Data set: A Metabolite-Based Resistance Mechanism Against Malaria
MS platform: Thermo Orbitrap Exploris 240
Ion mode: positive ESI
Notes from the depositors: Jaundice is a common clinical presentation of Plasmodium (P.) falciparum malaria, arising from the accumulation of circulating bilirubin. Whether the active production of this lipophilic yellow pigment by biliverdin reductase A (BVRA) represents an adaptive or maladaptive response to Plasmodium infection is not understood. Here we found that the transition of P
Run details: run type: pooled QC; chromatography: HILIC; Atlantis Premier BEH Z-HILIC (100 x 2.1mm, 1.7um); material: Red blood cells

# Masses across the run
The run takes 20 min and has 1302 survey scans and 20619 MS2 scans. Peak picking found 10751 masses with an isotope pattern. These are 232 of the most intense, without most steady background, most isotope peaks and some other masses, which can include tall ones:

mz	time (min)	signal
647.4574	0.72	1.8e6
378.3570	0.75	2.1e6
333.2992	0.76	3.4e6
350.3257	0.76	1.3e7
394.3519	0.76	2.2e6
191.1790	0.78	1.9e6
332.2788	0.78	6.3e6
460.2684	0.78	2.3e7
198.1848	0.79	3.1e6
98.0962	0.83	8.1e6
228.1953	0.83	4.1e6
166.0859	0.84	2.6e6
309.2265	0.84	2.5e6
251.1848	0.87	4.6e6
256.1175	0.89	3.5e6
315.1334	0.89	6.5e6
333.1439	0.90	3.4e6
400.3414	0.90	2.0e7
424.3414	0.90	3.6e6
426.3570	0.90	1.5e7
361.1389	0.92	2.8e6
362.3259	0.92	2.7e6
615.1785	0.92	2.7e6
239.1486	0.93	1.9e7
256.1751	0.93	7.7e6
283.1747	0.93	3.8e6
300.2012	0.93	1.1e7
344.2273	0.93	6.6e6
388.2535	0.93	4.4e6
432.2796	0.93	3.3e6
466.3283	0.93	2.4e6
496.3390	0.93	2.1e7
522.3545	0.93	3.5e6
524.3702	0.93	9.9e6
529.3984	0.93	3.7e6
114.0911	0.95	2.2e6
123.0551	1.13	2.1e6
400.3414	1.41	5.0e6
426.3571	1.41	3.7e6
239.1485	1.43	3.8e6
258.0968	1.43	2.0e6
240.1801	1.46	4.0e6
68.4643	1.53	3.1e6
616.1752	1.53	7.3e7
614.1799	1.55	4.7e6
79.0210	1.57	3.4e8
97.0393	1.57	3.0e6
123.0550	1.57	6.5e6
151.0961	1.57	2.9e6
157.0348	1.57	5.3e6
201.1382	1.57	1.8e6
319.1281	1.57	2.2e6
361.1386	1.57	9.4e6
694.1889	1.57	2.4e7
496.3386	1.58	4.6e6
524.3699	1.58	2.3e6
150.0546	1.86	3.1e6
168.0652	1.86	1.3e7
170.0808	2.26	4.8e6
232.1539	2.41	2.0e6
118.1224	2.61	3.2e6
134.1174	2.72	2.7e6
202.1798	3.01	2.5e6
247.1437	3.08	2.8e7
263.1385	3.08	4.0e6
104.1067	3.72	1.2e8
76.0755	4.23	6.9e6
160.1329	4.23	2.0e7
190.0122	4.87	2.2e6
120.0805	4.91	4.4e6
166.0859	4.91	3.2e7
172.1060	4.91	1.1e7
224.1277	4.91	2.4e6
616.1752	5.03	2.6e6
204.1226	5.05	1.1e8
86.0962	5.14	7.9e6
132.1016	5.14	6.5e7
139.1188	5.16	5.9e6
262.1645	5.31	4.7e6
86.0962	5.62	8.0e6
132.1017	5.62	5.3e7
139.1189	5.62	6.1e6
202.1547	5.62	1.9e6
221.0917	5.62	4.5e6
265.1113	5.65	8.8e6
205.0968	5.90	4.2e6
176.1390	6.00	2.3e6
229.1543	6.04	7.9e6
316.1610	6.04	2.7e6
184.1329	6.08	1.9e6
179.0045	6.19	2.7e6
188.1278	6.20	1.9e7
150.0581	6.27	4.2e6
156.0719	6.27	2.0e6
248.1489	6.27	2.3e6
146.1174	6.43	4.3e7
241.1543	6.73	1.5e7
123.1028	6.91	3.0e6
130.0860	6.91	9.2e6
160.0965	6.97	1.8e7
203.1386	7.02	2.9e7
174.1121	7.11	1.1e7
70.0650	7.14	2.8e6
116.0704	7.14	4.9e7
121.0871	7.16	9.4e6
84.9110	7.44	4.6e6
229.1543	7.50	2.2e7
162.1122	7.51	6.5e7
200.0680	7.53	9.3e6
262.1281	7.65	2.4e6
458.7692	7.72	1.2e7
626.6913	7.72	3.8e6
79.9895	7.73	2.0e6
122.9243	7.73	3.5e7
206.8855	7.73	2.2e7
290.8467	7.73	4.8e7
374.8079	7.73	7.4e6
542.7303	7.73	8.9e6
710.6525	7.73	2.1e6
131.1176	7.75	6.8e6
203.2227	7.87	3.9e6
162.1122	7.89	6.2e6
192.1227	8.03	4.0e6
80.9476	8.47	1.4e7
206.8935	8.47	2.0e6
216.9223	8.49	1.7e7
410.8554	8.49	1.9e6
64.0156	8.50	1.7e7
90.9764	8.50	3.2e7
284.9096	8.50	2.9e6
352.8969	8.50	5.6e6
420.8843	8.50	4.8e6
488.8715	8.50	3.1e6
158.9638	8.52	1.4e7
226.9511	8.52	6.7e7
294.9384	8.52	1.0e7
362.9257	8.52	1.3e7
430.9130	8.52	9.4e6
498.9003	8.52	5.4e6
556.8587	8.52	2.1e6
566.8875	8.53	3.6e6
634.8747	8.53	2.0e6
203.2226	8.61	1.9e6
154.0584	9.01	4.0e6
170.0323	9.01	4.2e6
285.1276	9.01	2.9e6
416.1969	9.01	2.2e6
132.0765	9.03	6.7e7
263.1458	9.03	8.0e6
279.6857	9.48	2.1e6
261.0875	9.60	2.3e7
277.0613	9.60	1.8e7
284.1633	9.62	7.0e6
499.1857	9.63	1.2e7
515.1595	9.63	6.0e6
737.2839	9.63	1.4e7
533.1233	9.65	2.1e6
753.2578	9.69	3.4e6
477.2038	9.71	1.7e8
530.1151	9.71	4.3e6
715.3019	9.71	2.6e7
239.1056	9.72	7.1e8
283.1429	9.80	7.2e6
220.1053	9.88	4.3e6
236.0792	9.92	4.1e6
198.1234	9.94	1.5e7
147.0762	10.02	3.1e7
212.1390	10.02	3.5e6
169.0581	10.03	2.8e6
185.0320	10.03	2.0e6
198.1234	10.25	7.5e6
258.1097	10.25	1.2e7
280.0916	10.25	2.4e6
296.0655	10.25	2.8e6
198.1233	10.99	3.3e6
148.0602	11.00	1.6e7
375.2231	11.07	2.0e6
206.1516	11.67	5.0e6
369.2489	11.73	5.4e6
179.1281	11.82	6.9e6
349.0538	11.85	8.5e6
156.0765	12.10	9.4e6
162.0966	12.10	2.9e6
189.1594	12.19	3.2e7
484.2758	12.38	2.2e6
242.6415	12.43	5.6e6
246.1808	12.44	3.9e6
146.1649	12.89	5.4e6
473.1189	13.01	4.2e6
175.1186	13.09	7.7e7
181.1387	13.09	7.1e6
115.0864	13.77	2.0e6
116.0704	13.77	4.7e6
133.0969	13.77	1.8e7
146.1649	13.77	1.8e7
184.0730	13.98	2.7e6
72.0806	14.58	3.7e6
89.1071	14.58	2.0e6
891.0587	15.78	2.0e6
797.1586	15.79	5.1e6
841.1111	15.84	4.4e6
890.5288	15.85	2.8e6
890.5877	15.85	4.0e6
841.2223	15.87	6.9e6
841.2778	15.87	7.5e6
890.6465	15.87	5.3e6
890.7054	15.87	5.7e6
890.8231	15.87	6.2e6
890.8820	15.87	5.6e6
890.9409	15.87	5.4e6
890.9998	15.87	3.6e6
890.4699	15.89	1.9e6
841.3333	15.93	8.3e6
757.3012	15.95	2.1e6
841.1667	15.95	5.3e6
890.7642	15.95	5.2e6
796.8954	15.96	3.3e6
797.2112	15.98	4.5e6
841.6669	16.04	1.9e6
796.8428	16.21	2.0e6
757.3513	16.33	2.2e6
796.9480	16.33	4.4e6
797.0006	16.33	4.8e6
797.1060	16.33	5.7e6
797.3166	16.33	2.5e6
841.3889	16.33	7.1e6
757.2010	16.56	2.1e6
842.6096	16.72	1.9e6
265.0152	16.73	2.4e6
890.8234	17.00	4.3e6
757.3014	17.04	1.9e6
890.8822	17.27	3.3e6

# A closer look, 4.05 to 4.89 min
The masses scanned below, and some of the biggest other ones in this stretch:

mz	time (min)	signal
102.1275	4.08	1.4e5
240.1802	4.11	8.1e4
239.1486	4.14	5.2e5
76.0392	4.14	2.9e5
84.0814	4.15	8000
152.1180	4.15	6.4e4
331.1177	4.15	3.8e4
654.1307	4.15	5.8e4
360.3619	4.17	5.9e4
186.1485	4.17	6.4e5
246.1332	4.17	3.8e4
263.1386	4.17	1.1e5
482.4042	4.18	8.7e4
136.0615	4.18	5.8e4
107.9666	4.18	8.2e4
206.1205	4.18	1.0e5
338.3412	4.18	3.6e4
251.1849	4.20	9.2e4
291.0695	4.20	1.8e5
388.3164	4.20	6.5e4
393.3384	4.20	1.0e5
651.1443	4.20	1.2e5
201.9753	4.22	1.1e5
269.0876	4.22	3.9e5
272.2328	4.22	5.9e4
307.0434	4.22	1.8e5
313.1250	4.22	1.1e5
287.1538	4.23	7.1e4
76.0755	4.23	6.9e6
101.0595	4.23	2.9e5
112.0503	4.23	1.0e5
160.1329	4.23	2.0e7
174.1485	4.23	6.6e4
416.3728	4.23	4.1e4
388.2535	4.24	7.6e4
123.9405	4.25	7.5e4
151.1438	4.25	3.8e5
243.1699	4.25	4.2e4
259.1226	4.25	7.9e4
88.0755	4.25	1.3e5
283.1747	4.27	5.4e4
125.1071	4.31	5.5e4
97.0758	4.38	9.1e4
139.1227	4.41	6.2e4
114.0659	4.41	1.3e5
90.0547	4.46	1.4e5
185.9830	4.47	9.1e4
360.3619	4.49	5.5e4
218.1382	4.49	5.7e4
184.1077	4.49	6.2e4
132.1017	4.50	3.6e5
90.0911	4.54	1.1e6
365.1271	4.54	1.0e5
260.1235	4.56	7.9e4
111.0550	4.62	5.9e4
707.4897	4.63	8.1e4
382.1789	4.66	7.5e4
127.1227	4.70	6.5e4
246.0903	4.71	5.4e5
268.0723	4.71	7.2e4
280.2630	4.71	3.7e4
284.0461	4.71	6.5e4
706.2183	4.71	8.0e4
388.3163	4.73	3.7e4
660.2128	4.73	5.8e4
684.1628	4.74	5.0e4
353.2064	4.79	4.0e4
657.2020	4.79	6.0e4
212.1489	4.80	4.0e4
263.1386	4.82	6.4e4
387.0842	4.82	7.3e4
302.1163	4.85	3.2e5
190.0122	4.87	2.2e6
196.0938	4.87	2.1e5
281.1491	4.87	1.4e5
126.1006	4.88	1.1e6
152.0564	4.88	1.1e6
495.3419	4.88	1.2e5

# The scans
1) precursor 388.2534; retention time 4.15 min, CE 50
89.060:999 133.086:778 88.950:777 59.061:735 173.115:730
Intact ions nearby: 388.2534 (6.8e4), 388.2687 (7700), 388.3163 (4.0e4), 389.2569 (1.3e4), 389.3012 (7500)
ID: [M+NH4]+ of C16H34O9, probably Octaethylene glycol, OCCOCCOCCOCCOCCOCCOCCOCCO. Some main peaks are unassigned, so the spectrum may be mixed.

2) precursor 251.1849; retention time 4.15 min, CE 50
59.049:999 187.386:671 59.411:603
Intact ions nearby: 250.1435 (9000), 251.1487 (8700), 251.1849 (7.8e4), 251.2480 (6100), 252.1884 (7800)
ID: The ion is C12H27O5+. This scan alone may not settle the call. Some main peaks are unassigned, so the spectrum may be mixed.

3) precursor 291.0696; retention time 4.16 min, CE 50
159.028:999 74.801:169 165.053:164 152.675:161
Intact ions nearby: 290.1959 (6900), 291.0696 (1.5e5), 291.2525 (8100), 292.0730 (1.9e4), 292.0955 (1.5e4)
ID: The ion is C10H12N4NaO5+. This ion alone may not settle the call. Estimated probability 0.97.
Peaks:
  165.053 C7H10NaO3+
  159.028 C5H4N4NaO+

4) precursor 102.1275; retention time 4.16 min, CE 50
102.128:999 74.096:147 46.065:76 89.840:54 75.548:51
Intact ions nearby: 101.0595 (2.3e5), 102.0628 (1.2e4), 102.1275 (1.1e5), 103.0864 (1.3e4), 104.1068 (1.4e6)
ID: [M+H]+ of C6H15N, probably Triethylamine, CCN(CC)CC. This scan alone may not settle the call. Estimated probability 0.76.
Ranked candidates for C6H15N [M+H]+:
  Triethylamine, CCN(CC)CC 76%
  other 24%
Peaks:
  102.128 C6H16N+ (precursor)
  74.096 C4H12N+ (C2H4 lost)
  46.065 C2H8N+ (C4H8 lost)

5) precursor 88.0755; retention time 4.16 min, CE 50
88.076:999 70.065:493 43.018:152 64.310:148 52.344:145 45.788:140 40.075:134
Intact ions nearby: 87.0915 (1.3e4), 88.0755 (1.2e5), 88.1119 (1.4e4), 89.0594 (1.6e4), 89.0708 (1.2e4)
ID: C4H10NO+; most likely C4H9NO as [M+H]+. No structure assigned. Estimated probability 0.88.
Ranked candidates for C4H9NO [M+H]+:
  Dimethylacetamide, CC(=O)N(C)C 24%
  3-aminobutan-2-one, CC(=O)C(C)N 7%
  pyrrolidin-3-ol, OC1CCNC1 4%
  2-(1-Aziridinyl)ethanol, OCCN1CC1 3%
  other 62%
Peaks:
  88.076 C4H10NO+ (precursor)
  70.065 C4H8N+ (H2O lost)
  43.018 C2H3O+ (C2H7N lost)

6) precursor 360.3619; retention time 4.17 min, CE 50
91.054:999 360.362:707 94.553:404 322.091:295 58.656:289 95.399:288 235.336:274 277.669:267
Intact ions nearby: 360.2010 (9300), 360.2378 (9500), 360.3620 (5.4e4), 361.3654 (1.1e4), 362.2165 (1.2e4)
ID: The ion is C25H46N+. This scan alone may not settle the call.

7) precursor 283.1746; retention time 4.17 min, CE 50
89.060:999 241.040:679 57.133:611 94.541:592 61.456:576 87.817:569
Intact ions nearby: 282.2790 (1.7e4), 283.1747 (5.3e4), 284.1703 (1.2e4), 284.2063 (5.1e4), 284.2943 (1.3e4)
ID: The ion is C12H27O7+. This scan alone may not settle the call. Some main peaks are unassigned, so the spectrum may be mixed.

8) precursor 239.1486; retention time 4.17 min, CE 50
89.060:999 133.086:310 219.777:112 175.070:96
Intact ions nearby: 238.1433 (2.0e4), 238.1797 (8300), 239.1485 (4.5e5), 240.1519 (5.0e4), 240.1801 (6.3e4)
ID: Tentatively pentaethylene glycol, OCCOCCOCCOCCOCCO (C10H22O6, [M+H]+). Estimated probability 0.52.
Ranked candidates for C10H22O6 [M+H]+:
  pentaethylene glycol, OCCOCCOCCOCCOCCO 52%
  other 48%
Peaks:
  133.086 C6H13O3+
  89.060 C4H9O2+

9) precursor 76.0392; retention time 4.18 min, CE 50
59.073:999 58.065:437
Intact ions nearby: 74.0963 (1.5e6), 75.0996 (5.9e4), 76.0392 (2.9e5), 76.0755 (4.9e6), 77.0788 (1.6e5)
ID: The ion is C2H6NO2+. Some main peaks are unassigned, so the spectrum may be mixed. The spectrum may be mixed.

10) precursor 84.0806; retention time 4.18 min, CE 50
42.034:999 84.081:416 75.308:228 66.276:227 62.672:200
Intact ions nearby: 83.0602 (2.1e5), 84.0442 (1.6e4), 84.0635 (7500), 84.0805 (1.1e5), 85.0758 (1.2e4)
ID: The ion is C5H10N+. This scan alone may not settle the call. Estimated probability 0.98.
Peaks:
  84.081 C5H10N+ (precursor)
  42.034 C2H4N+ (C3H6 lost)

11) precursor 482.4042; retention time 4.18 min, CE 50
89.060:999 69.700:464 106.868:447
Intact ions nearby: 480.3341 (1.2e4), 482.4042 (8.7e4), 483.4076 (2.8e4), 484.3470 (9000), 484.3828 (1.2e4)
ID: C25H56NO7+; most likely C25H52O7 as [M+NH4]+. No structure assigned. This scan alone may not settle the call. Estimated probability 0.83.
Ranked candidates for C25H52O7 [M+NH4]+:
  CCCCCCCCCCCCCOCCOCCOCCOCCOCCOCCO 23%
  CC(C)CCCCCCCCCCOCCOCCOCCOCCOCCOCCO 4%
  other 73%

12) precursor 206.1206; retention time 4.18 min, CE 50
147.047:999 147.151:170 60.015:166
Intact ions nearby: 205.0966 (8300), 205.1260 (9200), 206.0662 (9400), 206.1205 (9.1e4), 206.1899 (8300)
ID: Ion formula probably C9H20NO2S+. Estimated probability 0.71.
Peaks:
  147.047 C6H11O2S+ (C3H9N lost)

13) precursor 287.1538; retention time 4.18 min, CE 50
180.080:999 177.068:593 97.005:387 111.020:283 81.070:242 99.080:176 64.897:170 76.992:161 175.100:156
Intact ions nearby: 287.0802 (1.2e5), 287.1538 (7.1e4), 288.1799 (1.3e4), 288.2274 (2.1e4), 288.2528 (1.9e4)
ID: By mass alone: 81.070 C6H9+. Formula: undetermined. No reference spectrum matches. The spectrum may be mixed.

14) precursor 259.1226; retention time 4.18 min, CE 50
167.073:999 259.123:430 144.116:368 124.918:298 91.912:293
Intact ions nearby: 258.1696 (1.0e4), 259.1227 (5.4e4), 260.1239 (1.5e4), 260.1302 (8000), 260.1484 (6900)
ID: Ion formula probably C18H15N2+. This scan alone may not settle the call. Estimated probability 0.85.
Peaks:
  259.123 C18H15N2+ (precursor)
  167.073 C12H9N+•

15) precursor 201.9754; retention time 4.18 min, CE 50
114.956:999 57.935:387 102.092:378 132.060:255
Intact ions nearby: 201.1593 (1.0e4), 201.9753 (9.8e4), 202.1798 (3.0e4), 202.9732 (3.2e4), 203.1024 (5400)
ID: Reads as inorganic or metal-containing ion. Estimated probability 0.80.

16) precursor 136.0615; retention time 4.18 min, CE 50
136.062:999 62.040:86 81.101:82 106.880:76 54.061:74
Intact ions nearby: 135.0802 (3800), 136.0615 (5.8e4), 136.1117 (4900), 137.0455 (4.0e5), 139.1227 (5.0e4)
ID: Ion formula probably C5H6N5+.

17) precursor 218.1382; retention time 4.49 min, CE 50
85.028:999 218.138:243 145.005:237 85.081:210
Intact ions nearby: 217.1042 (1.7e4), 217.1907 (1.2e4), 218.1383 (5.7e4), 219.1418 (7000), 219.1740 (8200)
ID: The ion is C10H20NO4+. Estimated probability 0.98.
Peaks:
  218.138 C10H20NO4+ (precursor)
  85.028 C4H5O2+

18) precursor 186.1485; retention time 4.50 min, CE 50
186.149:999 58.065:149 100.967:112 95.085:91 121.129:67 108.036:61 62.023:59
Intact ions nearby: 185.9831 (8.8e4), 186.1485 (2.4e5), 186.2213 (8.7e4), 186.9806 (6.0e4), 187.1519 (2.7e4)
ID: C10H20NO2+; most likely C10H19NO2 as [M+H]+. No structure assigned. Estimated probability 0.80.
Peaks:
  186.149 C10H20NO2+ (precursor)
  95.085 C7H11+ (C3H9NO2 lost)
  62.023 CH4NO2+
  58.065 C3H8N+

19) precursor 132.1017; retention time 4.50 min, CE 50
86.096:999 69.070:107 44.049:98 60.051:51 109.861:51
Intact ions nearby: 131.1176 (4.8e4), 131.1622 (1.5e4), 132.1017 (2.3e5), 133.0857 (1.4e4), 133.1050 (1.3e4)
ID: C6H14NO2+; most likely C6H13NO2 as [M+H]+. No structure assigned. Estimated probability 0.84. Likely class: Carboxylic acids and derivatives.
Peaks:
  86.096 C5H12N+ (CH2O2 lost)
  69.070 C5H9+ (CH5NO2 lost)
  44.049 C2H6N+ (C4H8O2 lost)

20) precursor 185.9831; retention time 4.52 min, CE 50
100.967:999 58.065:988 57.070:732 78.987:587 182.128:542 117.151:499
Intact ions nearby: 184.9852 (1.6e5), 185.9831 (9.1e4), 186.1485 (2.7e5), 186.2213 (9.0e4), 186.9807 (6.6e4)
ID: Reads as inorganic or metal-containing ion. This scan alone may not settle the call. Estimated probability 0.78. The spectrum may be mixed.

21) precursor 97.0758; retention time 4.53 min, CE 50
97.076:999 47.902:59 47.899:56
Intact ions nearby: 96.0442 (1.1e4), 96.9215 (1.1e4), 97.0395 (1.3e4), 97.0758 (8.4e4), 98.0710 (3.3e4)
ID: The ion is C5H9N2+. This scan alone may not settle the call.

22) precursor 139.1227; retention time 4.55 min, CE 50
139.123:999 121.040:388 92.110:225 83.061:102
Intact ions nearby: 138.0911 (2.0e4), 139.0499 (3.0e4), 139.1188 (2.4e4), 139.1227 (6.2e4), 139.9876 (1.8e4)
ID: The ion is C8H15N2+. The spectrum may be mixed.

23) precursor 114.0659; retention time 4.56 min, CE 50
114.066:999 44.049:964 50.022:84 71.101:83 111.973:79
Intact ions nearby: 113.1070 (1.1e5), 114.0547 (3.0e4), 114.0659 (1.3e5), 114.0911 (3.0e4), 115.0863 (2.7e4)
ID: C4H8N3O+; most likely C4H7N3O as [M+H]+. No structure assigned. Estimated probability 0.83.
Ranked candidates for C4H7N3O [M+H]+:
  Creatinine, CN1CC(=O)NC1=N 37%
  other 63%
Peaks:
  114.066 C4H8N3O+ (precursor)
  44.049 C2H6N+ (C2H2N2O lost)

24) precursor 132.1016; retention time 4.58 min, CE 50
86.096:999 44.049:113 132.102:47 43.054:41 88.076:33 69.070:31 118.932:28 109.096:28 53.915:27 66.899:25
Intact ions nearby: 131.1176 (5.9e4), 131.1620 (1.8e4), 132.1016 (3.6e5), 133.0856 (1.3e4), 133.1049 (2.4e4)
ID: [M+H]+ of C6H13NO2; probably Leucine, CC(C)CC(N)C(=O)O or a near isomer. Estimated probability 0.81.
Peaks:
  132.102 C6H14NO2+ (precursor)
  86.096 C5H12N+ (CH2O2 lost)
  44.049 C2H6N+ (C4H8O2 lost)
  43.054 C3H7+ (C3H7NO2 lost)

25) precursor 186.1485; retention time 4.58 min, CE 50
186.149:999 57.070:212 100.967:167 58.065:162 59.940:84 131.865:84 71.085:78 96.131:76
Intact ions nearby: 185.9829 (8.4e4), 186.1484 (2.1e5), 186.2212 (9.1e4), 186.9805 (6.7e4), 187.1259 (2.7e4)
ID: Ion formula probably C10H20NO2+. Estimated probability 0.85.
Peaks:
  186.149 C10H20NO2+ (precursor)
  71.085 C5H11+
  58.065 C3H8N+
  57.070 C4H9+

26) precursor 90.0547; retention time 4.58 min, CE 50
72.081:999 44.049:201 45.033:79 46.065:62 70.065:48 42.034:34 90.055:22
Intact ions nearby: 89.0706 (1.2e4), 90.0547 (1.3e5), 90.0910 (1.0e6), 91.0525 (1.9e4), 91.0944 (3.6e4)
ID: C3H8NO2+; most likely C3H7NO2 as [M+H]+. No structure assigned. The spectrum may be mixed.

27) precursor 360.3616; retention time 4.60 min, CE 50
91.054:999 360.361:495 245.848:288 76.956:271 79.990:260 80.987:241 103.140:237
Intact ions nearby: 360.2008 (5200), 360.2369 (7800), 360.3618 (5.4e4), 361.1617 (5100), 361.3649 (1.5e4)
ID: Ion formula probably C25H46N+.

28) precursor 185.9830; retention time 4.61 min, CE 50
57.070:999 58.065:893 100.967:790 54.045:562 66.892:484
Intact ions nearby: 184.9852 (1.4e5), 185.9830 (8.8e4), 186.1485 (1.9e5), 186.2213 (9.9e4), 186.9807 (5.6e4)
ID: Reads as inorganic or metal-containing ion. This scan alone may not settle the call. Estimated probability 0.78. The spectrum may be mixed.

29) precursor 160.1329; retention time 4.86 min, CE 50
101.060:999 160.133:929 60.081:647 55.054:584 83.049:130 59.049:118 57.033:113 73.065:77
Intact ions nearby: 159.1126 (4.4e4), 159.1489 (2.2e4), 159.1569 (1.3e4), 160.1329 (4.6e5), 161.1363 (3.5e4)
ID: The ion is C8H18NO2+. Estimated probability 1.00.
Peaks:
  160.133 C8H18NO2+ (precursor)
  101.060 C5H9O2+ (C3H9N lost)
  83.049 C5H7O+
  73.065 C4H9O+ (C4H9NO lost)
  60.081 C3H10N+
  59.049 C3H7O+
  57.033 C3H5O+
  55.054 C4H7+

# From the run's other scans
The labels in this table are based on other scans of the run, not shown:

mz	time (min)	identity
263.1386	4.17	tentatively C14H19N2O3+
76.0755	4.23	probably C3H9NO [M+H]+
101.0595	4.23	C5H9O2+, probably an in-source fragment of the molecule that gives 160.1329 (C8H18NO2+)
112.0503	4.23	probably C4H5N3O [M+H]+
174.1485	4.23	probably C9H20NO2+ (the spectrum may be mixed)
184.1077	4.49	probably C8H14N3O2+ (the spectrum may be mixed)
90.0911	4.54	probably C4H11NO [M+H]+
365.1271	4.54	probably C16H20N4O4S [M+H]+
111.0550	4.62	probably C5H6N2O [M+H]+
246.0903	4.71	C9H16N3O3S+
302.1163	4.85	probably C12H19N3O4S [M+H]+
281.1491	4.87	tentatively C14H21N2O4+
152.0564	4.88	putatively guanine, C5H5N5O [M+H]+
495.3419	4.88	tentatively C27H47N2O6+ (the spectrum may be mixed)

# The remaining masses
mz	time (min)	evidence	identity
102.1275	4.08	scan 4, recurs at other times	likely Triethylamine, C6H15N [M+H]+, usually a lab contaminant (perhaps background, or a peak's tail)
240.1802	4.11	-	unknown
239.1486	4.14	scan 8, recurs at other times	tentatively pentaethylene glycol, C10H22O6 [M+H]+, usually a lab contaminant (perhaps background, or a peak's tail)
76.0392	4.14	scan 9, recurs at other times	probably C2H6NO2+ (the spectrum may be mixed) (perhaps background, or a peak's tail)
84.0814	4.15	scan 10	probably C5H10N+
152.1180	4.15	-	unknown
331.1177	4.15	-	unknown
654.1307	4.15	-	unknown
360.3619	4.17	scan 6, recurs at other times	probably C25H46N+ (perhaps background, or a peak's tail)
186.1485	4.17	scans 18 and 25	probably C10H19NO2 [M+H]+
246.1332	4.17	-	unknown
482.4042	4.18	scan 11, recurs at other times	probably C25H52O7 [M+NH4]+ (perhaps background, or a peak's tail)
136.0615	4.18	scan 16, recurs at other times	tentatively C5H6N5+ (perhaps background, or a peak's tail)
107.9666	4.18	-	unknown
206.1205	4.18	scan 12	tentatively C9H20NO2S+
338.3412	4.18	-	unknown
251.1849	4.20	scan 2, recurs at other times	probably C12H27O5+ (the spectrum may be mixed) (perhaps background, or a peak's tail)
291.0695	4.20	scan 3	probably C10H12N4NaO5+, which with 269.0876 and 307.0434 fits [M+Na]+ of C10H12N4O5
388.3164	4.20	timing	probably [2M+NH4]+ of the molecule that gives 186.1485 (C10H19NO2)
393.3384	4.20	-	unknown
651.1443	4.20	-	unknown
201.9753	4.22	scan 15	probably an inorganic or metal-containing ion
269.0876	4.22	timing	probably [M+H]+ of the molecule that gives 291.0695 (C10H12N4O5)
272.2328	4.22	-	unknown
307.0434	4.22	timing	probably [M+K]+ of the molecule that gives 291.0695 (C10H12N4O5)
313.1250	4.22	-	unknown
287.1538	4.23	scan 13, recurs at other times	unknown (perhaps background, or a peak's tail)
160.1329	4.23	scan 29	C8H18NO2+
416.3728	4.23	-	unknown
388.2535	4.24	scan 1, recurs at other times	likely Octaethylene glycol, C16H34O9 [M+NH4]+ (the spectrum may be mixed), usually a lab contaminant (perhaps background, or a peak's tail)
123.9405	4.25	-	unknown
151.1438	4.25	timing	probably [2M+H]+ of the molecule that gives 76.0755 (C3H9NO)
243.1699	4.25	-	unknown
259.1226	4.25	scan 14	tentatively C18H15N2+
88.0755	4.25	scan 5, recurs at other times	probably C4H9NO [M+H]+ (perhaps background, or a peak's tail)
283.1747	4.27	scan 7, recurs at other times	probably C12H27O7+ (the spectrum may be mixed) (perhaps background, or a peak's tail)
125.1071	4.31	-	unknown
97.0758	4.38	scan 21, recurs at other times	probably C5H9N2+ (perhaps background, or a peak's tail)
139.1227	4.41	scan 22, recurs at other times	probably C8H15N2+ (the spectrum may be mixed) (perhaps background, or a peak's tail)
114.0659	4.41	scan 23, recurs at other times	probably C4H7N3O [M+H]+ (perhaps background, or a peak's tail)
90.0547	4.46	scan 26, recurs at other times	probably C3H7NO2 [M+H]+ (the spectrum may be mixed) (perhaps background, or a peak's tail)
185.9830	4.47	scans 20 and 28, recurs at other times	probably an inorganic or metal-containing ion (perhaps background, or a peak's tail)
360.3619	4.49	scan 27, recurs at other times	tentatively C25H46N+ (perhaps background, or a peak's tail)
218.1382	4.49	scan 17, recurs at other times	C10H20NO4+ (perhaps background, or a peak's tail)
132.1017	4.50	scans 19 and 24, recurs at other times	likely Leucine or an isomer, C6H13NO2 [M+H]+ (perhaps background, or a peak's tail)
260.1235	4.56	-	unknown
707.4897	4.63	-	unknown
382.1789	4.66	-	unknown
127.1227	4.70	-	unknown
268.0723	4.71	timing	probably [M+Na]+ of the molecule that gives 246.0903 (C9H15N3O3S)
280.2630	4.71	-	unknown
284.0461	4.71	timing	probably [M+K]+ of the molecule that gives 246.0903 (C9H15N3O3S)
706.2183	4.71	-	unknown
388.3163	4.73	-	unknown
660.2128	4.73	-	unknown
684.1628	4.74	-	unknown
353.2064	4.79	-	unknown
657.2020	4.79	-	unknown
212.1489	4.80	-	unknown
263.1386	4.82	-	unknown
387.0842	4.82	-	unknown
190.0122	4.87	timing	probably [M+K]+ of the molecule that gives 152.0564 (putatively guanine)
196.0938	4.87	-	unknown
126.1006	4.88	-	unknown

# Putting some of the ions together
- At 4.17 min, 2 masses probably come from one molecule, C10H19NO2: 186.1485 [M+H]+ and 388.3164 [2M+NH4]+.
- At 4.20 min, 3 masses probably come from one molecule, C10H12N4O5: 291.0695 [M+Na]+, 269.0876 [M+H]+ and 307.0434 [M+K]+.
- At 4.23 min, 2 masses probably come from one molecule, C3H9NO: 76.0755 [M+H]+ and 151.1438 [2M+H]+.
- At 4.71 min, 3 masses probably come from one molecule, C9H15N3O3S: 246.0903 [M+H]+, 268.0723 [M+Na]+ and 284.0461 [M+K]+.
- At 4.88 min, 2 masses probably come from one molecule, putatively guanine (C5H5N5O): 152.0564 [M+H]+ and 190.0122 [M+K]+.